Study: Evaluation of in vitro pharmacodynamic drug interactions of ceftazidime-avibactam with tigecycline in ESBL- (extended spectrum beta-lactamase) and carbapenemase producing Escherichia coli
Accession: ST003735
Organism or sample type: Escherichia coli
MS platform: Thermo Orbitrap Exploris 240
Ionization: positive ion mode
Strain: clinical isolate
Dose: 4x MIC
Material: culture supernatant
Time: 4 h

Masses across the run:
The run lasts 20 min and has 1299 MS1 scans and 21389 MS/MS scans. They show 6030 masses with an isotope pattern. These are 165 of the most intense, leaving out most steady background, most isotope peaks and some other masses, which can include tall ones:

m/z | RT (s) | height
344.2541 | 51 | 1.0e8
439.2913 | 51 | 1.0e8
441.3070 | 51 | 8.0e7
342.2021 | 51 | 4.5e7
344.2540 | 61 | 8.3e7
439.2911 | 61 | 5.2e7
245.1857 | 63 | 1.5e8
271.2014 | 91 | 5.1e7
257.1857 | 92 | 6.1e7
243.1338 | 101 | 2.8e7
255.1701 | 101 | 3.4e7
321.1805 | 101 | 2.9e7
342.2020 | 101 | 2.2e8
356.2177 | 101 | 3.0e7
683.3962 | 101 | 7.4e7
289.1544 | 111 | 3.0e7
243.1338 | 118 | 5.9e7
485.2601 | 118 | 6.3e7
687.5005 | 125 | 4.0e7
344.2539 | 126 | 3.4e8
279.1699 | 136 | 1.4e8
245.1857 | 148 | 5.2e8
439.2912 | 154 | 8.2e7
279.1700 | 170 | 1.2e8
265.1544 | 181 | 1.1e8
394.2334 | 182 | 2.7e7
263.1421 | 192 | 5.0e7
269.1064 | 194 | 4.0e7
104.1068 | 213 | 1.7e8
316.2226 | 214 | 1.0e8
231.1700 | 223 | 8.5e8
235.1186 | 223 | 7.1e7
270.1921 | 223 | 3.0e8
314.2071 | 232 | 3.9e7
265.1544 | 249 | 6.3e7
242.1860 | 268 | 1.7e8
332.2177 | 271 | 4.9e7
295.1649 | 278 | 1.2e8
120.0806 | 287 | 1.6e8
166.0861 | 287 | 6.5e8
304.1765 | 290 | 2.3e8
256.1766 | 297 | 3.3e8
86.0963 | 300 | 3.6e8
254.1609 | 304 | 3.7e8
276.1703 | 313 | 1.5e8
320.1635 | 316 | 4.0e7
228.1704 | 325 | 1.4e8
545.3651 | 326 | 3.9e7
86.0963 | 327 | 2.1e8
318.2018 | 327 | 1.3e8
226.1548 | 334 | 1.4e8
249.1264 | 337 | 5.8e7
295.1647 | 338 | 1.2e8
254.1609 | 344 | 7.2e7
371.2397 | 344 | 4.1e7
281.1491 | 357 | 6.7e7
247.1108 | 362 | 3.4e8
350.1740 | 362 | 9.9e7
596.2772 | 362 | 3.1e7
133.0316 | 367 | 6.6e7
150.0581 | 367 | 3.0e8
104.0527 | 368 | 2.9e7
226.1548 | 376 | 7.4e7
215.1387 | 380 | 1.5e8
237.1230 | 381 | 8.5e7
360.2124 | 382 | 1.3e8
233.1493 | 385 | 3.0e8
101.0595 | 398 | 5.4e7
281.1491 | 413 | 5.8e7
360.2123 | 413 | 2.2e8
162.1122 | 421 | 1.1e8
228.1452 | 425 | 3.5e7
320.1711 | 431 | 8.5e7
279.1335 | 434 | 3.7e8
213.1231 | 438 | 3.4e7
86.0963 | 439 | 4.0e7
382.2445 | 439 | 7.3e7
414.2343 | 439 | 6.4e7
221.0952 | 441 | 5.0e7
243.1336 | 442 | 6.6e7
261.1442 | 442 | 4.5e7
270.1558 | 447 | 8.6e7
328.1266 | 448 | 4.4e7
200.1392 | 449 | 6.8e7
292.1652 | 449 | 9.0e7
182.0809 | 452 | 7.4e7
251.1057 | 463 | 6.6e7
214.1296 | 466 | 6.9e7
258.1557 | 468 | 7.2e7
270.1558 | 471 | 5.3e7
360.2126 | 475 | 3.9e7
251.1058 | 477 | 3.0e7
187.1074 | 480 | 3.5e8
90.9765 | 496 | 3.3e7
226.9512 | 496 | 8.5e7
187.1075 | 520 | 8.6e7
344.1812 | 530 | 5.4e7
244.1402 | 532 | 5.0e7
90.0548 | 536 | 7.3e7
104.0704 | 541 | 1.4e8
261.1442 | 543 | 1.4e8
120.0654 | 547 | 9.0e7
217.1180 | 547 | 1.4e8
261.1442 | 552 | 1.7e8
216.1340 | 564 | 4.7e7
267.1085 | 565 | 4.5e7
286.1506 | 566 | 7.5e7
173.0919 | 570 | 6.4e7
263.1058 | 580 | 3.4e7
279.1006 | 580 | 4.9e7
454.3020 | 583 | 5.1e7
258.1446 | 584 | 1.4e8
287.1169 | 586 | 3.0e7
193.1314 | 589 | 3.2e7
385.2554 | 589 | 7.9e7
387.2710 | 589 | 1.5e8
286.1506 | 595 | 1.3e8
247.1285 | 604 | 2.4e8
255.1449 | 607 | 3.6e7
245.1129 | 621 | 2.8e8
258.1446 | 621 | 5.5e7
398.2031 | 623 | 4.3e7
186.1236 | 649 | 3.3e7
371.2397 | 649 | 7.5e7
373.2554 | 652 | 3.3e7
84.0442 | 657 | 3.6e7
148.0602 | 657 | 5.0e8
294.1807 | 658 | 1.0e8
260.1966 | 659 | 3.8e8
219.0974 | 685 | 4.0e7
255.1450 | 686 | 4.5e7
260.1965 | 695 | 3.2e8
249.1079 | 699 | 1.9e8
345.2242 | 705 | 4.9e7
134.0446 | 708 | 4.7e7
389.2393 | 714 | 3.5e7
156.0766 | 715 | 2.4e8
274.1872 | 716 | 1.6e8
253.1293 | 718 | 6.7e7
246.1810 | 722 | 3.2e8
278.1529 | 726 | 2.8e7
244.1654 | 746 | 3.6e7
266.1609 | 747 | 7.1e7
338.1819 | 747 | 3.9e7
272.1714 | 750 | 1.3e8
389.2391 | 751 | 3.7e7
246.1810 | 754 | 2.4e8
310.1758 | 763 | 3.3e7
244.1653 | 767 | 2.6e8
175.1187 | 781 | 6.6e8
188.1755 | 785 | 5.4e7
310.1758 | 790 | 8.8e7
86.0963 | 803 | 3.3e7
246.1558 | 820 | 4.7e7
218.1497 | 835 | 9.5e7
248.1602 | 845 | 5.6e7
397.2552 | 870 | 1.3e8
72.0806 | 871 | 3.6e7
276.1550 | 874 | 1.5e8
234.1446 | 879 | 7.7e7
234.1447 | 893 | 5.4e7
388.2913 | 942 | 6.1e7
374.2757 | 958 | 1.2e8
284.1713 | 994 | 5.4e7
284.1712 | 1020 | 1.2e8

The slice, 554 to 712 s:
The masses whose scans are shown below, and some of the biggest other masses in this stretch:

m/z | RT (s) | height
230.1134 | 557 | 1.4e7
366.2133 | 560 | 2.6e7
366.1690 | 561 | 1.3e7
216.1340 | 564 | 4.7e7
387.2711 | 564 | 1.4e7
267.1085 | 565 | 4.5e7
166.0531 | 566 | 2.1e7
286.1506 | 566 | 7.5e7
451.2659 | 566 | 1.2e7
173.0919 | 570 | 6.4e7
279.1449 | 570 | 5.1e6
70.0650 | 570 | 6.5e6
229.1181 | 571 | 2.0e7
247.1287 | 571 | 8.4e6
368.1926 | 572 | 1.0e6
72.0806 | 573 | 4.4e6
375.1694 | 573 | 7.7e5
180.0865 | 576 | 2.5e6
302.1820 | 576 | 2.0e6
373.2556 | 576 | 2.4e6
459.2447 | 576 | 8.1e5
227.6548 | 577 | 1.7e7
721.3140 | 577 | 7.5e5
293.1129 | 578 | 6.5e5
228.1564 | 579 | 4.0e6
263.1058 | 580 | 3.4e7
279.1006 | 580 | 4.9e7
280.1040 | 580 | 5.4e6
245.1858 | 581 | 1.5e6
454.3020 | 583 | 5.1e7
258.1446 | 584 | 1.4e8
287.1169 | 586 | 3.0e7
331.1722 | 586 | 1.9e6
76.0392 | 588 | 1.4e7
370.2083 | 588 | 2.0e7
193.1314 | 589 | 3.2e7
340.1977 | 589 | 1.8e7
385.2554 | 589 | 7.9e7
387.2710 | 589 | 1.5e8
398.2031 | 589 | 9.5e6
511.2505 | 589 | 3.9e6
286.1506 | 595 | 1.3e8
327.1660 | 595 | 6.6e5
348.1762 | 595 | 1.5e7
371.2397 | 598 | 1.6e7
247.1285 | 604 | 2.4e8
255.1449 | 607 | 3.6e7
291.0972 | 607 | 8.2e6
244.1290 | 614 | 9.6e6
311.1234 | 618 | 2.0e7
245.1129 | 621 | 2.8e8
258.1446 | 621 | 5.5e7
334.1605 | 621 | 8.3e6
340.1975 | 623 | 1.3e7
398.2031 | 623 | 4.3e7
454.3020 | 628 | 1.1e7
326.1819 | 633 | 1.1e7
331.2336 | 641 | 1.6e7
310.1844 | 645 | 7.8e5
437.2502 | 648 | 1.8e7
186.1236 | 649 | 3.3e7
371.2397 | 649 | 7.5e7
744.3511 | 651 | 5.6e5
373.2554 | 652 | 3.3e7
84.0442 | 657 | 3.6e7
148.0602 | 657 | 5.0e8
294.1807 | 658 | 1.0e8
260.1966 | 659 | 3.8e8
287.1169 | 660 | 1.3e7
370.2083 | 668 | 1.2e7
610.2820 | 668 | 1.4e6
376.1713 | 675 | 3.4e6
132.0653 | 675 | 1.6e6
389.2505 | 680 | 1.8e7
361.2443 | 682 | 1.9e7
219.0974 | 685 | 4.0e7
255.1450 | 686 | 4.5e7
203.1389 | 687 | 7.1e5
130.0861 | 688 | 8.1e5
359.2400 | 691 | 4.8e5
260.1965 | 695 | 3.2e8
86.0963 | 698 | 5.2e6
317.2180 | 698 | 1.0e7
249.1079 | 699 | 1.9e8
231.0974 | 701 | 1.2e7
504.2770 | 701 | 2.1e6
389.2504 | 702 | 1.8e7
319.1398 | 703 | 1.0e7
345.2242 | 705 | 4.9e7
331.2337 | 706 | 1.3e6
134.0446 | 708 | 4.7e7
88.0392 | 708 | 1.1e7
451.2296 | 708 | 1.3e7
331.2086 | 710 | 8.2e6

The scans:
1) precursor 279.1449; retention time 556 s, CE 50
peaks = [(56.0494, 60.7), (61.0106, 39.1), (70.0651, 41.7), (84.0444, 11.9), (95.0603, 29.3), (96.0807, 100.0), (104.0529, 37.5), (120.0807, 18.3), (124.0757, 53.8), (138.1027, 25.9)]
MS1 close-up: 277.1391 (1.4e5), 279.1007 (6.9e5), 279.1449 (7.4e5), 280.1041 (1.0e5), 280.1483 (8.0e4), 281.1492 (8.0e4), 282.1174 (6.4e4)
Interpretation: Best ion formula, uncertain: C13H19N4O3+. Confidence 0.63.
Assigned peaks:
  138.1027 C7H12N3+ (C6H7NO3 lost)
  124.0757 C7H10NO+ (C6H9N3O2 lost)
  120.0807 C8H10N+ (C5H9N3O3 lost)
  96.0807 C6H10N+ (C7H9N3O3 lost)
  95.0603 C5H7N2+ (C8H12N2O3 lost)
  84.0444 C4H6NO+ (C9H13N3O2 lost)
  70.0651 C4H8N+
  56.0494 C3H6N+
Ranked candidates for C13H20N4O4 [M+H-H2O]+:
  O=C(O)C(Cc1cnc[nH]1)NCCN1CCCC1C(=O)O: 22%
  not listed: 78%

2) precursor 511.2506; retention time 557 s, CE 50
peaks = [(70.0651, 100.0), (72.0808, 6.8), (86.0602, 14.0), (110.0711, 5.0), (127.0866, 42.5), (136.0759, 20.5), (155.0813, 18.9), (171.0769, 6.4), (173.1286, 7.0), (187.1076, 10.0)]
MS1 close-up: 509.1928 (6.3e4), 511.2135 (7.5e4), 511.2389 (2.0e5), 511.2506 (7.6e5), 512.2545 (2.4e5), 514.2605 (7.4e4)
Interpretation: [M+H]+ of C22H34N6O8; a weak lead is CC(NC(=O)C1CCCN1C(=O)CNC(=O)C1CC(O)CN1C(=O)C1CCCN1C(=O)CN)C(=O)O or something close to it. Confidence 0.51. Likely class: Polypeptides.
Assigned peaks:
  187.1076 C8H15N2O3+
  173.1286 C8H17N2O2+
  171.0769 C7H11N2O3+
  155.0813 C7H11N2O2+
  136.0759 C8H10NO+
  127.0866 C6H11N2O+
  110.0711 C5H8N3+
  86.0602 C4H8NO+
  72.0808 C4H10N+
  70.0651 C4H8N+

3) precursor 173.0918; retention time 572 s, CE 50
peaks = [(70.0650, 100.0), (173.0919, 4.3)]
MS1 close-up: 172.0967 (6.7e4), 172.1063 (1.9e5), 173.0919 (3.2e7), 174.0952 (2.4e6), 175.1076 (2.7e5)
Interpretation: C7H13N2O3+; most likely C7H12N2O3 as [M+H]+. No structure assigned. Confidence 0.98. Likely class: Carboxylic acids and derivatives.
Assigned peaks:
  173.0919 precursor
  70.0650 C4H8N+ (C3H5NO3 lost)
Ranked candidates for C7H12N2O3 [M+H]+:
  H-pro-gly-oh, O=C(O)CNC(=O)C1CCCN1: 24%
  Glycyl-L-proline, NCC(=O)N1CCCC1C(=O)O: 16%
  not listed: 60%

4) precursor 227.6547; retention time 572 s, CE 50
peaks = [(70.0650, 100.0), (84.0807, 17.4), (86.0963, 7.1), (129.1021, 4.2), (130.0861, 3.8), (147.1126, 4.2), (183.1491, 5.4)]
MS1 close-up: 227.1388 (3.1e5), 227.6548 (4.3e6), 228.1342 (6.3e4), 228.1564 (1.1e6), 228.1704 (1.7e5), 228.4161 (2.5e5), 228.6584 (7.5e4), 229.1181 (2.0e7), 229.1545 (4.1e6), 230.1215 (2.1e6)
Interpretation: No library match. No confident formula.

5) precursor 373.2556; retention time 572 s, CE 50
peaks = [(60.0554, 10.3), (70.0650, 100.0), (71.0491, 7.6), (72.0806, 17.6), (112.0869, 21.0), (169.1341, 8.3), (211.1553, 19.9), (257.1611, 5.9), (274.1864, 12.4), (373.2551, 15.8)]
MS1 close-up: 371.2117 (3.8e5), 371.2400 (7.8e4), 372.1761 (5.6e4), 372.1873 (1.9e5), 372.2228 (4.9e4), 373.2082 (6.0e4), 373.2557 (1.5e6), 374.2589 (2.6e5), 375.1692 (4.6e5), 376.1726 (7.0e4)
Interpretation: [M+H]+ of C16H32N6O4; a weak lead is Arg-Val-Val, CC(C)C(NC(=O)C(NC(=O)C(N)CCCN=C(N)N)C(C)C)C(=O)O or something close to it. Confidence 0.50.
Assigned peaks:
  373.2551 precursor
  274.1864 C11H24N5O3+ (C5H9NO lost)
  257.1611 C11H21N4O3+ (C5H12N2O lost)
  211.1553 C10H19N4O+ (C6H14N2O3 lost)
  169.1341 C9H17N2O+
  112.0869 C5H10N3+
  72.0806 C4H10N+
  71.0491 C4H7O+
  70.0650 C4H8N+

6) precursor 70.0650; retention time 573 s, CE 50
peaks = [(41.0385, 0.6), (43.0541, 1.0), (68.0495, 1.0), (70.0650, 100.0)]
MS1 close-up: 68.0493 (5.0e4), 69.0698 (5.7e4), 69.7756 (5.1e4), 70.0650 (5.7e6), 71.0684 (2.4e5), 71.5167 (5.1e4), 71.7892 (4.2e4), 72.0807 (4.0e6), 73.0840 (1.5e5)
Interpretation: The ion is C4H8N+. Confidence 0.99.
Assigned peaks:
  70.0650 precursor
  43.0541 C3H7+ (HCN lost)
  41.0385 C3H5+ (CH3N lost)

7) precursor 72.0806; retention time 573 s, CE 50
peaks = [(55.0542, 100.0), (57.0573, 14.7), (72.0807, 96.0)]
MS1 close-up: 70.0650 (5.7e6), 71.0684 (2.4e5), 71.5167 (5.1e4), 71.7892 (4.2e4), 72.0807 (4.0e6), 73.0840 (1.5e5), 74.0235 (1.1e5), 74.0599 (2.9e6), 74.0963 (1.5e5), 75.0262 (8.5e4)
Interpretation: The ion is C4H10N+. Confidence 1.00.
Assigned peaks:
  72.0807 precursor
  55.0542 C4H7+ (NH3 lost)

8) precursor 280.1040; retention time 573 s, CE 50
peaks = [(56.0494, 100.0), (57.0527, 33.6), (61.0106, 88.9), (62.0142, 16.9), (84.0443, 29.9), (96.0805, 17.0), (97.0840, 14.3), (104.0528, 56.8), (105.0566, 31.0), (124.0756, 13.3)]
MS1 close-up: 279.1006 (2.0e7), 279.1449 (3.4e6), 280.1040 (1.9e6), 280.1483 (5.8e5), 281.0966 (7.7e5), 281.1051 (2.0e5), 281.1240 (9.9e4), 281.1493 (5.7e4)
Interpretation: C10H19N2O5S+; most likely C10H18N2O5S as [M+H]+. No structure assigned. Confidence 0.93. Likely class: Carboxylic acids and derivatives. The selected precursor is its M+1 isotope peak.

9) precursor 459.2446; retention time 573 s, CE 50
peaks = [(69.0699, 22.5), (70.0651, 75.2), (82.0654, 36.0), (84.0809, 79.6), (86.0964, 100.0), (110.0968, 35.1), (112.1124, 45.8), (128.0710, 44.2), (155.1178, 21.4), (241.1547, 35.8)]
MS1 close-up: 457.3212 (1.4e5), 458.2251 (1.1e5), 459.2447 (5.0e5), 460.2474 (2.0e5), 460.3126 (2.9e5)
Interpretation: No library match. Candidate ion formulas, none certain: C20H35N4O8+ 0.47. Low-mass fragments fit 155.1178 C8H15N2O+, 112.1124 C7H14N+, 110.0968 C7H12N+, 86.0964 C5H12N+, 84.0809 C5H10N+, 82.0654 C5H8N+, 70.0651 C4H8N+, 69.0699 C5H9+. Commonly read as 86.0964 (leucine or isoleucine immonium), 84.0809 (lysine or pipecolate immonium), 70.0651 (proline immonium), though other structures fit.

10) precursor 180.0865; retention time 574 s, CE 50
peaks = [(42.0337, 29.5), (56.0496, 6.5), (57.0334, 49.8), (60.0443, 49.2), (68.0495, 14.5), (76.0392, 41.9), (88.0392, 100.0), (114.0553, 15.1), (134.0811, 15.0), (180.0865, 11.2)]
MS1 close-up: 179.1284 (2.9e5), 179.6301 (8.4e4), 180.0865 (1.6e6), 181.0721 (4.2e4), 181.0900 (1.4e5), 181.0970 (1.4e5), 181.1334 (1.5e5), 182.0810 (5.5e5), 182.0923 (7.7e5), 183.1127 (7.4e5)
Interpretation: [M+H]+ of C6H13NO5, probably Tricine, O=C(O)CNC(CO)(CO)CO. Confidence 0.75. Likely class: Carboxylic acids and derivatives.
Assigned peaks:
  180.0865 precursor
  134.0811 C5H12NO3+ (CH2O2 lost)
  114.0553 C5H8NO2+
  88.0392 C3H6NO2+ (C3H8O3 lost)
  76.0392 C2H6NO2+ (C4H8O3 lost)
  68.0495 C4H6N+
  60.0443 C2H6NO+ (C4H8O4 lost)
  57.0334 C3H5O+ (C3H9NO4 lost)
  56.0496 C3H6N+ (C3H8O5 lost)
  42.0337 C2H4N+ (C4H10O5 lost)
Ranked candidates for C6H13NO5 [M+H]+:
  Tricine, O=C(O)CNC(CO)(CO)CO: 75%
  2-amino-3-(2,3-dihydroxypropoxy)propanoic acid, NC(COCC(O)CO)C(=O)O: 5%
  not listed: 20%

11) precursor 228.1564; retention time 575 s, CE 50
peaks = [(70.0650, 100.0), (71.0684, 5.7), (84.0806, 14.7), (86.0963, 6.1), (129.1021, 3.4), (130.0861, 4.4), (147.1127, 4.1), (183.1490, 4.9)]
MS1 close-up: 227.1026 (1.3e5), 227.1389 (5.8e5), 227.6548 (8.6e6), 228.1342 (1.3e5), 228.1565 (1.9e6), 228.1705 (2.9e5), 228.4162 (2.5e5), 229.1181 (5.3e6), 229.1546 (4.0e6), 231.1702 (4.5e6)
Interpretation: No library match. No confident formula. Low-mass fragments fit 86.0963 C5H12N+.

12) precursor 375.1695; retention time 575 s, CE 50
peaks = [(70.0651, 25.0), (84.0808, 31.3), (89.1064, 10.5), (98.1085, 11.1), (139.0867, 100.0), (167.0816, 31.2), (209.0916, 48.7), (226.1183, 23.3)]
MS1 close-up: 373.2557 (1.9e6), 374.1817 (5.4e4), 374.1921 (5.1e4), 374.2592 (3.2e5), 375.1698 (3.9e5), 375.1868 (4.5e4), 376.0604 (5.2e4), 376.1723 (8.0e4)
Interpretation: C15H27N4O5S+; most likely C15H26N4O5S as [M+H]+. No structure assigned. Confidence 0.80.
Assigned peaks:
  226.1183 C10H16N3O3+ (C5H11NO2S lost)
  209.0916 C10H13N2O3+ (C5H14N2O2S lost)
  167.0816 C8H11N2O2+
  139.0867 C7H11N2O+
  89.1064 C4H13N2+
  84.0808 C5H10N+
  70.0651 C4H8N+

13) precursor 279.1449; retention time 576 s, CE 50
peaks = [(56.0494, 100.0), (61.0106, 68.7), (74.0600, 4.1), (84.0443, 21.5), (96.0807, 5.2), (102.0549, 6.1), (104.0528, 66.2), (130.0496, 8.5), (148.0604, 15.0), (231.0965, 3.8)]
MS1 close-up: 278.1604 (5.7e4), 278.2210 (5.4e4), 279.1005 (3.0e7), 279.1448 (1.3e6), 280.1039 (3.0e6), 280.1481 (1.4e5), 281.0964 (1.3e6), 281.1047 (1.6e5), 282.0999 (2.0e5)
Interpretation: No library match. No confident formula. Low-mass fragments fit 130.0496 C5H8NO3+, 102.0549 C4H8NO2+, 96.0807 C6H10N+, 84.0443 C4H6NO+, 56.0494 C3H6N+. Commonly read as 84.0443 (glutamate or glutamine fragment), though other structures fit. The spectrum may be mixed.

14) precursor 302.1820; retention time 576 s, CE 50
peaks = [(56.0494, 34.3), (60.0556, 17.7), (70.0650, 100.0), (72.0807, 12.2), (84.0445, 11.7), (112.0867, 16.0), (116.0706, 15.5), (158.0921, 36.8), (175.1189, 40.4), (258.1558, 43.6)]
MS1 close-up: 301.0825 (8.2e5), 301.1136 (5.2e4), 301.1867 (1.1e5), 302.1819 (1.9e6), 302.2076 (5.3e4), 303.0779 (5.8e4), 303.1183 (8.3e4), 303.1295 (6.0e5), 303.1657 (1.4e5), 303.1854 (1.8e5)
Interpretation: C12H24N5O4+; most likely C12H23N5O4 as [M+H]+. No structure assigned. Confidence 0.71. Likely class: Carboxylic acids and derivatives.
Assigned peaks:
  258.1558 C10H20N5O3+ (C2H4O lost)
  175.1189 C6H15N4O2+ (C6H9NO2 lost)
  158.0921 C6H12N3O2+ (C6H12N2O2 lost)
  116.0706 C5H10NO2+ (C7H14N4O2 lost)
  112.0867 C5H10N3+ (C7H14N2O4 lost)
  84.0445 C4H6NO+
  72.0807 C4H10N+
  70.0650 C4H8N+
  56.0494 C3H6N+

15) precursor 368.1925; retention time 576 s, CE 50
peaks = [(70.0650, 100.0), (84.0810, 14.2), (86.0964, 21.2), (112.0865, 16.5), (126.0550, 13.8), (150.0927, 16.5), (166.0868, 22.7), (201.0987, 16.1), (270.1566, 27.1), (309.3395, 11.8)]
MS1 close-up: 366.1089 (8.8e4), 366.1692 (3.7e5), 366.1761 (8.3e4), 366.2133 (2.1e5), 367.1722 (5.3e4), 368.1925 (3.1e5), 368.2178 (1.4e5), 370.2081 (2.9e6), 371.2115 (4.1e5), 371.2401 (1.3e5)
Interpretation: C16H26N5O5+; most likely C16H25N5O5 as [M+H]+. No structure assigned. This scan alone may not settle the call. Confidence 0.80.
Assigned peaks:
  270.1566 C11H20N5O3+ (C5H6O2 lost)
  201.0987 C7H13N4O3+ (C9H13NO2 lost)
  166.0868 C9H12NO2+
  126.0550 C6H8NO2+
  112.0865 C5H10N3+
  86.0964 C5H12N+
  84.0810 C5H10N+
  70.0650 C4H8N+

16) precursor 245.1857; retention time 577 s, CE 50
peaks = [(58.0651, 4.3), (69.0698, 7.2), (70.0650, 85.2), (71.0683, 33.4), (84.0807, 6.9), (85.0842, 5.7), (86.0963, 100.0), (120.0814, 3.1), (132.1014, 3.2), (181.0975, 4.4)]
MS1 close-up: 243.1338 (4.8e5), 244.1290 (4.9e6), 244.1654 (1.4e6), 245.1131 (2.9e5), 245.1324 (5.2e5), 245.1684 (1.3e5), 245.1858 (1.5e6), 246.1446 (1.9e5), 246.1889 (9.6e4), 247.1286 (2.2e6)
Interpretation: [M+H]+ of C12H24N2O3; a weak lead is H-Leu-Ile-OH, CCC(C)C(NC(=O)C(N)CC(C)C)C(=O)O or something close to it. Confidence 0.55. Likely class: Carboxylic acids and derivatives.
Assigned peaks:
  86.0963 C5H12N+ (C7H13NO3 lost)
  84.0807 C5H10N+ (C7H15NO3 lost)
  70.0650 C4H8N+ (C8H17NO3 lost)
  69.0698 C5H9+ (C7H16N2O3 lost)
  58.0651 C3H8N+ (C9H17NO3 lost)

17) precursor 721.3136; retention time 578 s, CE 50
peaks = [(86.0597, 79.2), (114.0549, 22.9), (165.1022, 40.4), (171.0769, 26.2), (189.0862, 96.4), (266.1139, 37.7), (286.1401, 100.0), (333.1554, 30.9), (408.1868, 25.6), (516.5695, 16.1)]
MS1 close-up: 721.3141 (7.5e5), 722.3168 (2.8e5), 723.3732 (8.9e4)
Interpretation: Formula only (level 4): C31H43F2N10O6P, [M+H]+.
Assigned peaks:
  165.1022 C9H13N2O+
  114.0549 C5H8NO2+
  86.0597 C4H8NO+

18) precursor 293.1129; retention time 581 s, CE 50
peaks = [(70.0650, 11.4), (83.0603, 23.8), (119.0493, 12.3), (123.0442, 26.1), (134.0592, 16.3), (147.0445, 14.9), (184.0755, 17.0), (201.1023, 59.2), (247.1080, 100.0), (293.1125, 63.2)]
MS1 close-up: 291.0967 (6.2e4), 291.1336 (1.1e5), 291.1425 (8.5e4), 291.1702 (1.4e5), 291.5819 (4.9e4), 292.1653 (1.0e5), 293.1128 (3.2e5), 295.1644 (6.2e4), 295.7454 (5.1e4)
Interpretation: C14H17N2O5+; most likely C14H16N2O5 as [M+H]+. No structure assigned. Confidence 0.84. Likely class: Carboxylic acids and derivatives.
Assigned peaks:
  293.1125 precursor
  247.1080 C13H15N2O3+ (CH2O2 lost)
  201.1023 C12H13N2O+ (C2H4O4 lost)
  184.0755 C12H10NO+ (C2H7NO4 lost)
  147.0445 C9H7O2+ (C5H10N2O3 lost)
  134.0592 C8H8NO+ (C6H9NO4 lost)
  123.0442 C7H7O2+ (C7H10N2O3 lost)
  119.0493 C8H7O+ (C6H10N2O4 lost)
  83.0603 C4H7N2+
  70.0650 C4H8N+

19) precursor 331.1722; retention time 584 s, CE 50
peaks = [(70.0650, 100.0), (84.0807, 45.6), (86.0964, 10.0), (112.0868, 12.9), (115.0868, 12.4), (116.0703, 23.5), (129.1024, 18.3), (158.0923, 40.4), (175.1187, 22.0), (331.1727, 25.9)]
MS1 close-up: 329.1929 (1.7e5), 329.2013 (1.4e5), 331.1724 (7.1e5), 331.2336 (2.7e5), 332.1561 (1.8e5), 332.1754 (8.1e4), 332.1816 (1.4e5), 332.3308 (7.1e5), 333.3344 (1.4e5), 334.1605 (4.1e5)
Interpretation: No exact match. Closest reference: Pyroglutamylisoleucylarginine, CCC(C)C(NC(=O)C1CCC(=O)N1)C(=O)NC(CCCN=C(N)N)C(=O)O ([M+H]+ 399.2350), shifted by -68.0626 (-C5H8). (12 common, 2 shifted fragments) Ion C12H23N6O5+, neutral C12H22N6O5. The formula is firmer than the structure.
Assigned peaks:
  331.1727 precursor
  175.1187 C6H15N4O2+ (C6H8N2O3 lost)
  158.0923 C6H12N3O2+ (C6H11N3O3 lost)
  116.0703 C5H10NO2+
  115.0868 C5H11N2O+
  112.0868 C5H10N3+
  86.0964 C5H12N+
  84.0807 C5H10N+
  70.0650 C4H8N+

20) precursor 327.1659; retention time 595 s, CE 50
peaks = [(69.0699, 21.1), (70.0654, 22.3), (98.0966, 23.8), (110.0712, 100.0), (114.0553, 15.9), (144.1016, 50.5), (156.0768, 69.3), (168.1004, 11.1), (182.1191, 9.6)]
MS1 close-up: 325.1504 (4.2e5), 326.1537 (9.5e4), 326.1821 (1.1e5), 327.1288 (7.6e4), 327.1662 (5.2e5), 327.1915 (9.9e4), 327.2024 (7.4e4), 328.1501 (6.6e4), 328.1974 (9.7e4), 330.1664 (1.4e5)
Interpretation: Best ion formula, uncertain: C14H23N4O5+. Confidence 0.73. Likely class: Carboxylic acids and derivatives.
Assigned peaks:
  168.1004 C7H12N4O+•
  156.0768 C6H10N3O2+ (C8H13NO3 lost)
  144.1016 C7H14NO2+ (C7H9N3O3 lost)
  114.0553 C5H8NO2+
  110.0712 C5H8N3+
  98.0966 C6H12N+
  70.0654 C4H8N+
  69.0699 C5H9+

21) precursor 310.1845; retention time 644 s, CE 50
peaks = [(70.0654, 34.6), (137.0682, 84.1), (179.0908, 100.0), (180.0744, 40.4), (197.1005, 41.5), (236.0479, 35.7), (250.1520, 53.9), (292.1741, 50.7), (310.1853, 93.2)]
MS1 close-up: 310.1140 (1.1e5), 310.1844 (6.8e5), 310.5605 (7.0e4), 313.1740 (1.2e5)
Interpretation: C12H25N5NaO3+; most likely C12H25N5O3 as [M+Na]+. No structure assigned. Confidence 0.95. Likely class: Carboxylic acids and derivatives.
Assigned peaks:
  310.1853 precursor
  292.1741 C12H23N5NaO2+ (H2O lost)
  250.1520 C11H21N3NaO2+ (CH4N2O lost)
  197.1005 C6H14N4NaO2+ (C6H11NO lost)
  180.0744 C6H11N3NaO2+ (C6H14N2O lost)
  179.0908 C6H12N4NaO+ (C6H13NO2 lost)
  137.0682 C5H10N2NaO+ (C7H15N3O2 lost)
  70.0654 C4H8N+

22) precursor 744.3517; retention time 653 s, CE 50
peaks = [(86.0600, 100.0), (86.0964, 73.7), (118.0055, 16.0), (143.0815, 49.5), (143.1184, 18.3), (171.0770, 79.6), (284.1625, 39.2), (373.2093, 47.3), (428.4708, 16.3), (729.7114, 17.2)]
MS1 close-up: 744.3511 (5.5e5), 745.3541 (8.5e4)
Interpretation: Ion C39H47FN7O7+; neutral C39H46FN7O7, RDBE 20; structure open.
Assigned peaks:
  373.2093 C13H30FN4O7+
  143.1184 C7H15N2O+
  143.0815 C6H11N2O2+
  86.0964 C5H12N+
  86.0600 C4H8NO+

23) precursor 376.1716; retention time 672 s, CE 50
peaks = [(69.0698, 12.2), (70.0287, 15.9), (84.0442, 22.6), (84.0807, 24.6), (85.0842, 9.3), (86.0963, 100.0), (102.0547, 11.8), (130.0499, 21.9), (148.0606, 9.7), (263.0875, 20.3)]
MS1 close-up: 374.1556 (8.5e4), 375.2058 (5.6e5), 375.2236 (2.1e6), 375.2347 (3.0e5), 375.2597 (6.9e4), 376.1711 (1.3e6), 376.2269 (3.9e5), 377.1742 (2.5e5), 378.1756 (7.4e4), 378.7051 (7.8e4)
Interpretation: C15H26N3O8+; most likely C15H25N3O8 as [M+H]+. No structure assigned. Confidence 0.98.
Assigned peaks:
  263.0875 C9H15N2O7+ (C6H11NO lost)
  148.0606 C5H10NO4+
  130.0499 C5H8NO3+
  102.0547 C4H8NO2+
  86.0963 C5H12N+
  84.0807 C5H10N+
  84.0442 C4H6NO+
  70.0287 C3H4NO+
  69.0698 C5H9+
Ranked candidates for C15H25N3O8 [M+H]+:
  Leu-Asp-Glu, CC(C)CC(N)C(=O)NC(CC(=O)O)C(=O)NC(CCC(=O)O)C(=O)O: 13%
  Ile-Asp-Glu, CCC(C)C(N)C(=O)NC(CC(=O)O)C(=O)NC(CCC(=O)O)C(=O)O: 8%
  not listed: 79%

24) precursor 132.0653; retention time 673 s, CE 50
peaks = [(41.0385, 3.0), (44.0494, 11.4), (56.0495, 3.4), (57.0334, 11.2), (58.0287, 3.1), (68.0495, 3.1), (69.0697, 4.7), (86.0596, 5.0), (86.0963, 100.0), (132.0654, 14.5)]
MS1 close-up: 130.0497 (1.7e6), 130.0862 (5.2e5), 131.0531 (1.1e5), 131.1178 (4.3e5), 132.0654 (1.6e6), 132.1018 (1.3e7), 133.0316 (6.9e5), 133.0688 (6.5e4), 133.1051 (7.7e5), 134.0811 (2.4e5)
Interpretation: The ion is C5H10NO3+. Some main peaks are unassigned, so the spectrum may be mixed. The spectrum may be mixed.

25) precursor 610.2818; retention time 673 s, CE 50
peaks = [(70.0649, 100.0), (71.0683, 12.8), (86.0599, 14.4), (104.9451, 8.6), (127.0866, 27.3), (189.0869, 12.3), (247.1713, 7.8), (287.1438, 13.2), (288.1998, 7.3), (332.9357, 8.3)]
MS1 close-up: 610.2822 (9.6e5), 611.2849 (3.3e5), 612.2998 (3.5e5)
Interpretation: [M+H]+ of C26H39N7O10; a weak lead is NCC(=O)N1CCCC1C(=O)N1CC(O)CC1C(=O)NCC(=O)N1CCCC1C(=O)N1CC(O)CC1C(=O)NCC(=O)O or something close to it. Confidence 0.50. Likely class: Carboxylic acids and derivatives. This scan alone may not settle the call.
Assigned peaks:
  287.1438 C9H23N2O8+
  189.0869 C7H13N2O4+
  127.0866 C6H11N2O+
  86.0599 C4H8NO+
  70.0649 C4H8N+

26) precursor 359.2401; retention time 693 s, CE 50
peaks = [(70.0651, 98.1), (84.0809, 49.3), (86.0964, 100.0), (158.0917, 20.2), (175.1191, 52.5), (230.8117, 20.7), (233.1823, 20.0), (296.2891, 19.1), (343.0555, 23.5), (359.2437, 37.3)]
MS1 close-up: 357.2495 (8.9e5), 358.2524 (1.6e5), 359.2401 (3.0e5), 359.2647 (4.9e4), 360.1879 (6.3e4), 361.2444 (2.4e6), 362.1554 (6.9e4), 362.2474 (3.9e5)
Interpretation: C15H31N6O4+; most likely C15H30N6O4 as [M+H]+. No structure assigned. Confidence 0.95. Likely class: Polypeptides.
Assigned peaks:
  359.2437 precursor
  175.1191 C6H15N4O2+ (C9H16N2O2 lost)
  158.0917 C6H12N3O2+
  86.0964 C5H12N+
  84.0809 C5H10N+
  70.0651 C4H8N+
Ranked candidates for C15H30N6O4 [M+H]+:
  alanylleucylarginine, CC(C)CC(NC(=O)C(C)N)C(=O)NC(CCCN=C(N)N)C(=O)O: 7%
  alanylisoleucylarginine, CCC(C)C(NC(=O)C(C)N)C(=O)NC(CCCN=C(N)N)C(=O)O: 4%
  not listed: 89%

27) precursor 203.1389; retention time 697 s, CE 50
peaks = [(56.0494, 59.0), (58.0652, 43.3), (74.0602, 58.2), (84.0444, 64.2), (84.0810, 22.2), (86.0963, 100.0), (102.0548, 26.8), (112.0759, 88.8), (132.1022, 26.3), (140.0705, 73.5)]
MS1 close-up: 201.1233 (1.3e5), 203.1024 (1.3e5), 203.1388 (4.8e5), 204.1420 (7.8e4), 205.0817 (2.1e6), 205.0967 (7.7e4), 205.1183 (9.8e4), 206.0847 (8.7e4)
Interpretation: The ion is C9H19N2O3+. Confidence 1.00. Likely class: Carboxylic acids and derivatives.
Assigned peaks:
  140.0705 C7H10NO2+
  132.1022 C6H14NO2+ (C3H5NO lost)
  112.0759 C6H10NO+ (C3H9NO2 lost)
  102.0548 C4H8NO2+ (C5H11NO lost)
  86.0963 C5H12N+ (C4H7NO3 lost)
  84.0810 C5H10N+ (C4H9NO3 lost)
  84.0444 C4H6NO+ (C5H13NO2 lost)
  74.0602 C3H8NO+ (C6H11NO2 lost)
  58.0652 C3H8N+ (C6H11NO3 lost)
  56.0494 C3H6N+ (C6H13NO3 lost)

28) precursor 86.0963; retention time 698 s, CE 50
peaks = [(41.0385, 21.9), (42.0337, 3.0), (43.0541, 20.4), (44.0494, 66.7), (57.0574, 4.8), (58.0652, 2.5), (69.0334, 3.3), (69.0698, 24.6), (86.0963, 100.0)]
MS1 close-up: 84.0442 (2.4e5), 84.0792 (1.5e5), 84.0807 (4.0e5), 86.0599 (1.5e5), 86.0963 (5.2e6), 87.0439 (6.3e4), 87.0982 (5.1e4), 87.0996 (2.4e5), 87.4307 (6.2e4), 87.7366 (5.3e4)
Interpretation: The ion is C5H12N+. Confidence 1.00.
Assigned peaks:
  86.0963 precursor
  69.0698 C5H9+ (NH3 lost)
  44.0494 C2H6N+ (C3H6 lost)
  43.0541 C3H7+ (C2H5N lost)
  42.0337 C2H4N+ (C3H8 lost)
  41.0385 C3H5+ (C2H7N lost)

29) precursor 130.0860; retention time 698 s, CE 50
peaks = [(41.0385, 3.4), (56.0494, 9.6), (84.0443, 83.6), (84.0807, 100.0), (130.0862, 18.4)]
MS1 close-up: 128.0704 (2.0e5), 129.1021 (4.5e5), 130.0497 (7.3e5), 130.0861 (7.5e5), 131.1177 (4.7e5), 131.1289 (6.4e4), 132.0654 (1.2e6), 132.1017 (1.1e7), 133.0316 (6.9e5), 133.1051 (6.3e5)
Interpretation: The ion is C6H12NO2+. Confidence 1.00. Likely class: Carboxylic acids and derivatives. May be an in-source fragment.
Assigned peaks:
  130.0862 precursor
  84.0807 C5H10N+ (CH2O2 lost)
  84.0443 C4H6NO+ (C2H6O lost)
  56.0494 C3H6N+ (C3H6O2 lost)

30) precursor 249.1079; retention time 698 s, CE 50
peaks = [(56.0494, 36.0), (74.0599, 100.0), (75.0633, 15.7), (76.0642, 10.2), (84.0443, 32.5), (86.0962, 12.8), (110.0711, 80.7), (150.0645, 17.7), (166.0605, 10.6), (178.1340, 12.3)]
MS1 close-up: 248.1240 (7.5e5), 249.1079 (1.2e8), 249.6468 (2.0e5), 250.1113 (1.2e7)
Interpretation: C9H17N2O6+; most likely C9H16N2O6 as [M+H]+. No structure assigned. Confidence 1.00. Likely class: Carboxylic acids and derivatives.
Assigned peaks:
  86.0962 C5H12N+ (C4H5NO6 lost)
  84.0443 C4H6NO+ (C5H11NO5 lost)
  74.0599 C3H8NO+ (C6H9NO5 lost)
  56.0494 C3H6N+ (C6H11NO6 lost)
Ranked candidates for C9H16N2O6 [M+H]+:
  Thr-Glu, CC(O)C(N)C(=O)NC(CCC(=O)O)C(=O)O: 41%
  not listed: 59%

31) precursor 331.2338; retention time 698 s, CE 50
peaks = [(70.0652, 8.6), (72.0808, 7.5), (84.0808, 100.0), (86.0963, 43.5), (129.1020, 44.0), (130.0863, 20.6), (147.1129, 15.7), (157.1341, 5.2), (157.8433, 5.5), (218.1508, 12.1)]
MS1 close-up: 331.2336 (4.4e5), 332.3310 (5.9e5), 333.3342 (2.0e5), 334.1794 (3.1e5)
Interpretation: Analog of isoleucylisoleucyllysine (CCC(C)C(N)C(=O)NC(C(=O)NC(CCCCN)C(=O)O)C(C)CC); mass difference -42.0470, -C3H6. 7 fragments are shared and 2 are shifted. Ion C15H31N4O4+, neutral C15H30N4O4. Treat the relationship as a lead only.
Assigned peaks:
  157.1341 C8H17N2O+ (C7H14N2O3 lost)
  147.1129 C6H15N2O2+ (C9H16N2O2 lost)
  130.0863 C6H12NO2+
  129.1020 C6H13N2O+
  86.0963 C5H12N+
  84.0808 C5H10N+
  72.0808 C4H10N+
  70.0652 C4H8N+

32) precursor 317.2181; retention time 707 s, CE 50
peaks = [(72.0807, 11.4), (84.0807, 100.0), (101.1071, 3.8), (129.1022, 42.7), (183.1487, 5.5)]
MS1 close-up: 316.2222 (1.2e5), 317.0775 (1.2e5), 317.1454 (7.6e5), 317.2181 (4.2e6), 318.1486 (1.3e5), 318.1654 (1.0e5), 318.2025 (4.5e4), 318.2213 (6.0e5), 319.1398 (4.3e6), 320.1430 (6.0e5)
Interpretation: C14H29N4O4+; most likely C14H28N4O4 as [M+H]+. No structure assigned. Confidence 0.98. Likely class: Polypeptides.
Assigned peaks:
  183.1487 C10H19N2O+ (C4H10N2O3 lost)
  129.1022 C6H13N2O+ (C8H16N2O3 lost)
  84.0807 C5H10N+
  72.0807 C4H10N+

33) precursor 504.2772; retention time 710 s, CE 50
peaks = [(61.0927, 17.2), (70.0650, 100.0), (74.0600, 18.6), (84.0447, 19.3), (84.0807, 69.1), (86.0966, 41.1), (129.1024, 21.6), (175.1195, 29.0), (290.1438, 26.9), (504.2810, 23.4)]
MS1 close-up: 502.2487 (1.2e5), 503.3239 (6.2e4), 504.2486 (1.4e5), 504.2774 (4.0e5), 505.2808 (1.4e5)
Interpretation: C20H38N7O8+; most likely C20H37N7O8 as [M+H]+. No structure assigned. Confidence 0.95.
Assigned peaks:
  504.2810 precursor
  175.1195 C6H15N4O2+
  129.1024 C6H13N2O+
  86.0966 C5H12N+
  84.0807 C5H10N+
  84.0447 C4H6NO+
  74.0600 C3H8NO+
  70.0650 C4H8N+

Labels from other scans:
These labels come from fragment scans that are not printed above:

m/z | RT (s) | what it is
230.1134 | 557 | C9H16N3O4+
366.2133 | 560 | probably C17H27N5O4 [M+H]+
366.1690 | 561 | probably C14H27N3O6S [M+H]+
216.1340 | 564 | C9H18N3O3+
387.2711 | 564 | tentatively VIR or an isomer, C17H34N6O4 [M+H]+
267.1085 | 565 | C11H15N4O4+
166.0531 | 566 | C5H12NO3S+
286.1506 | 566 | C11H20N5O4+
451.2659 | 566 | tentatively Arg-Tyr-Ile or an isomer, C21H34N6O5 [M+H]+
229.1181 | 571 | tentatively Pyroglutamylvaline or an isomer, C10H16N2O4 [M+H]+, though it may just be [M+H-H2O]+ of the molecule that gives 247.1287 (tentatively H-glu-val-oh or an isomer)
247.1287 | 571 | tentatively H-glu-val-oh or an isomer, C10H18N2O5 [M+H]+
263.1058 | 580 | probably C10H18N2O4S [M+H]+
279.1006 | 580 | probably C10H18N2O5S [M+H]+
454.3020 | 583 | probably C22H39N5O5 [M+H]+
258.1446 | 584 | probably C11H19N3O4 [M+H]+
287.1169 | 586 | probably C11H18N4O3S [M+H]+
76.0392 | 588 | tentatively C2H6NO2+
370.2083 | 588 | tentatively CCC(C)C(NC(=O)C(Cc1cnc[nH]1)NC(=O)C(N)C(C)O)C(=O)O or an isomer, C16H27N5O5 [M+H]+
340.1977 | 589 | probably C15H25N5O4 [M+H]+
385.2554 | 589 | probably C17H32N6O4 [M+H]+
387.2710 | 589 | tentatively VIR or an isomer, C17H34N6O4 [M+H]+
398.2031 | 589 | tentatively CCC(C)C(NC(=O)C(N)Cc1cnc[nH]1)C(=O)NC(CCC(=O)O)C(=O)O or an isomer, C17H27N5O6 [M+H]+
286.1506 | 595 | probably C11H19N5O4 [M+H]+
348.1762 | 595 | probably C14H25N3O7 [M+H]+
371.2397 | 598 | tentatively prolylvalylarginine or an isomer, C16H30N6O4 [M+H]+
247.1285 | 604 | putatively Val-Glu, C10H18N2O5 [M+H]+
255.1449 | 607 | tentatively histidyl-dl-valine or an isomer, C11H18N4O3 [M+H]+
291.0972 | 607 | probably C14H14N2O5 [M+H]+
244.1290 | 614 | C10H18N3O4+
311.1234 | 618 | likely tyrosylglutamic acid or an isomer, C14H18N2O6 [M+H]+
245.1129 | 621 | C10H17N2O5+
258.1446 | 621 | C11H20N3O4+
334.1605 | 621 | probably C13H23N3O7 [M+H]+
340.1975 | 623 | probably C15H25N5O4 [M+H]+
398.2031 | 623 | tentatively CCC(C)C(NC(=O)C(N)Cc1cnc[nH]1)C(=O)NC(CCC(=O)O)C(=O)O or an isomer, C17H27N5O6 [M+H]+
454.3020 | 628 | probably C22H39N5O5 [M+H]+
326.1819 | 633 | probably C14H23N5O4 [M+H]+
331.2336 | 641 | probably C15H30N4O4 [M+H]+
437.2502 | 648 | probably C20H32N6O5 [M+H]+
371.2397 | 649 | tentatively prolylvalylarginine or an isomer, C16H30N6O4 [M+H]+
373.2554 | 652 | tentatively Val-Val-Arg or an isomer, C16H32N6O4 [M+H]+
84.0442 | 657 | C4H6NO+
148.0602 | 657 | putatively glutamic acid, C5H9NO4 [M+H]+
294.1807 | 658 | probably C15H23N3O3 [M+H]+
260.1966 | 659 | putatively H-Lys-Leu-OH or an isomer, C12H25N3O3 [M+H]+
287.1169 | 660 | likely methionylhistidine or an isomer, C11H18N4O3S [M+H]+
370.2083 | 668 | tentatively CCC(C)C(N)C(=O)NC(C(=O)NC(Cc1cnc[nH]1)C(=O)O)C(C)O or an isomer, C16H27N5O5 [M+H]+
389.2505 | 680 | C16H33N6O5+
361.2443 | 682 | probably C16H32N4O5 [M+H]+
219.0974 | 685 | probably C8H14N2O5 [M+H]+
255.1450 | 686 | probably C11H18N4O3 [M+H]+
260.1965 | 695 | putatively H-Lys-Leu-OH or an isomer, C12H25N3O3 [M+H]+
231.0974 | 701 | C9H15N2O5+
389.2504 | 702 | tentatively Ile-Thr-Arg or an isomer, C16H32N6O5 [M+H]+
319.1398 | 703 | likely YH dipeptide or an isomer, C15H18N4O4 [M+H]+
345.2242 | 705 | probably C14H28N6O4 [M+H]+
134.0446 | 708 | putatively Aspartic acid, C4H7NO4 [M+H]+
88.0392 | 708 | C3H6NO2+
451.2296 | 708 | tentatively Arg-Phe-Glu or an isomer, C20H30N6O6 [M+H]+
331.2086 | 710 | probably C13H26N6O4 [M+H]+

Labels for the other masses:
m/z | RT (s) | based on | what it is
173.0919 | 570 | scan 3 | probably C7H12N2O3 [M+H]+
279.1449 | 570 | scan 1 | tentatively C13H19N4O3+
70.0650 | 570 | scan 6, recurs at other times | C4H8N+ (perhaps background, or a peak's tail)
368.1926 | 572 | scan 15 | probably C16H25N5O5 [M+H]+
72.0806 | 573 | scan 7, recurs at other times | C4H10N+ (perhaps background, or a peak's tail)
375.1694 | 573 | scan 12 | probably C15H26N4O5S [M+H]+
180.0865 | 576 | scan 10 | likely Tricine, C6H13NO5 [M+H]+, usually a lab contaminant
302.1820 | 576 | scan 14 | probably C12H23N5O4 [M+H]+
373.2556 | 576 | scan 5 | tentatively Arg-Val-Val or an isomer, C16H32N6O4 [M+H]+
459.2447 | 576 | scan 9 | unknown
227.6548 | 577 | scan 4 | unknown
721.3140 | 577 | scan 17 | probably C31H43F2N10O6P [M+H]+
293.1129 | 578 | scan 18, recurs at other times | probably C14H16N2O5 [M+H]+ (perhaps background, or a peak's tail)
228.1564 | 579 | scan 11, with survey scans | probably an isotope peak of 227.6548
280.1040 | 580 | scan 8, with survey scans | probably an isotope peak of 279.1006
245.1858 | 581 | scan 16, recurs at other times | tentatively H-Leu-Ile-OH or an isomer, C12H24N2O3 [M+H]+ (perhaps background, or a peak's tail)
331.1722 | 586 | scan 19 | probably C12H22N6O5 [M+H]+
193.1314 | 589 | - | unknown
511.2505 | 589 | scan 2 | tentatively CC(NC(=O)C1CCCN1C(=O)CNC(=O)C1CC(O)CN1C(=O)C1CCCN1C(=O)CN)C(=O)O or an isomer, C22H34N6O8 [M+H]+
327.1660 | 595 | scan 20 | tentatively C14H23N4O5+
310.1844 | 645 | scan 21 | probably C12H25N5O3 [M+Na]+
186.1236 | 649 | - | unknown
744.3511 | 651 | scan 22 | C39H47FN7O7+
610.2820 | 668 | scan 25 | tentatively NCC(=O)N1CCCC1C(=O)N1CC(O)CC1C(=O)NCC(=O)N1CCCC1C(=O)N1CC(O)CC1C(=O)NCC(=O)O or an isomer, C26H39N7O10 [M+H]+
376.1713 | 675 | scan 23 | probably C15H25N3O8 [M+H]+
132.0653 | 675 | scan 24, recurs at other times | probably C5H10NO3+ (the spectrum may be mixed) (perhaps background, or a peak's tail)
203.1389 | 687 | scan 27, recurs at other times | C9H19N2O3+ (perhaps background, or a peak's tail)
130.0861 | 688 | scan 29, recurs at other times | C6H12NO2+ (perhaps background, or a peak's tail)
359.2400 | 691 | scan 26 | probably C15H30N6O4 [M+H]+
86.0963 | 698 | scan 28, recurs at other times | C5H12N+ (perhaps background, or a peak's tail)
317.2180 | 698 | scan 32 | probably C14H28N4O4 [M+H]+
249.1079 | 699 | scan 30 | probably C9H16N2O6 [M+H]+
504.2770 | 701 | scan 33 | probably C20H37N7O8 [M+H]+
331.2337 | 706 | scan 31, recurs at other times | C15H31N4O4+ (perhaps background, or a peak's tail)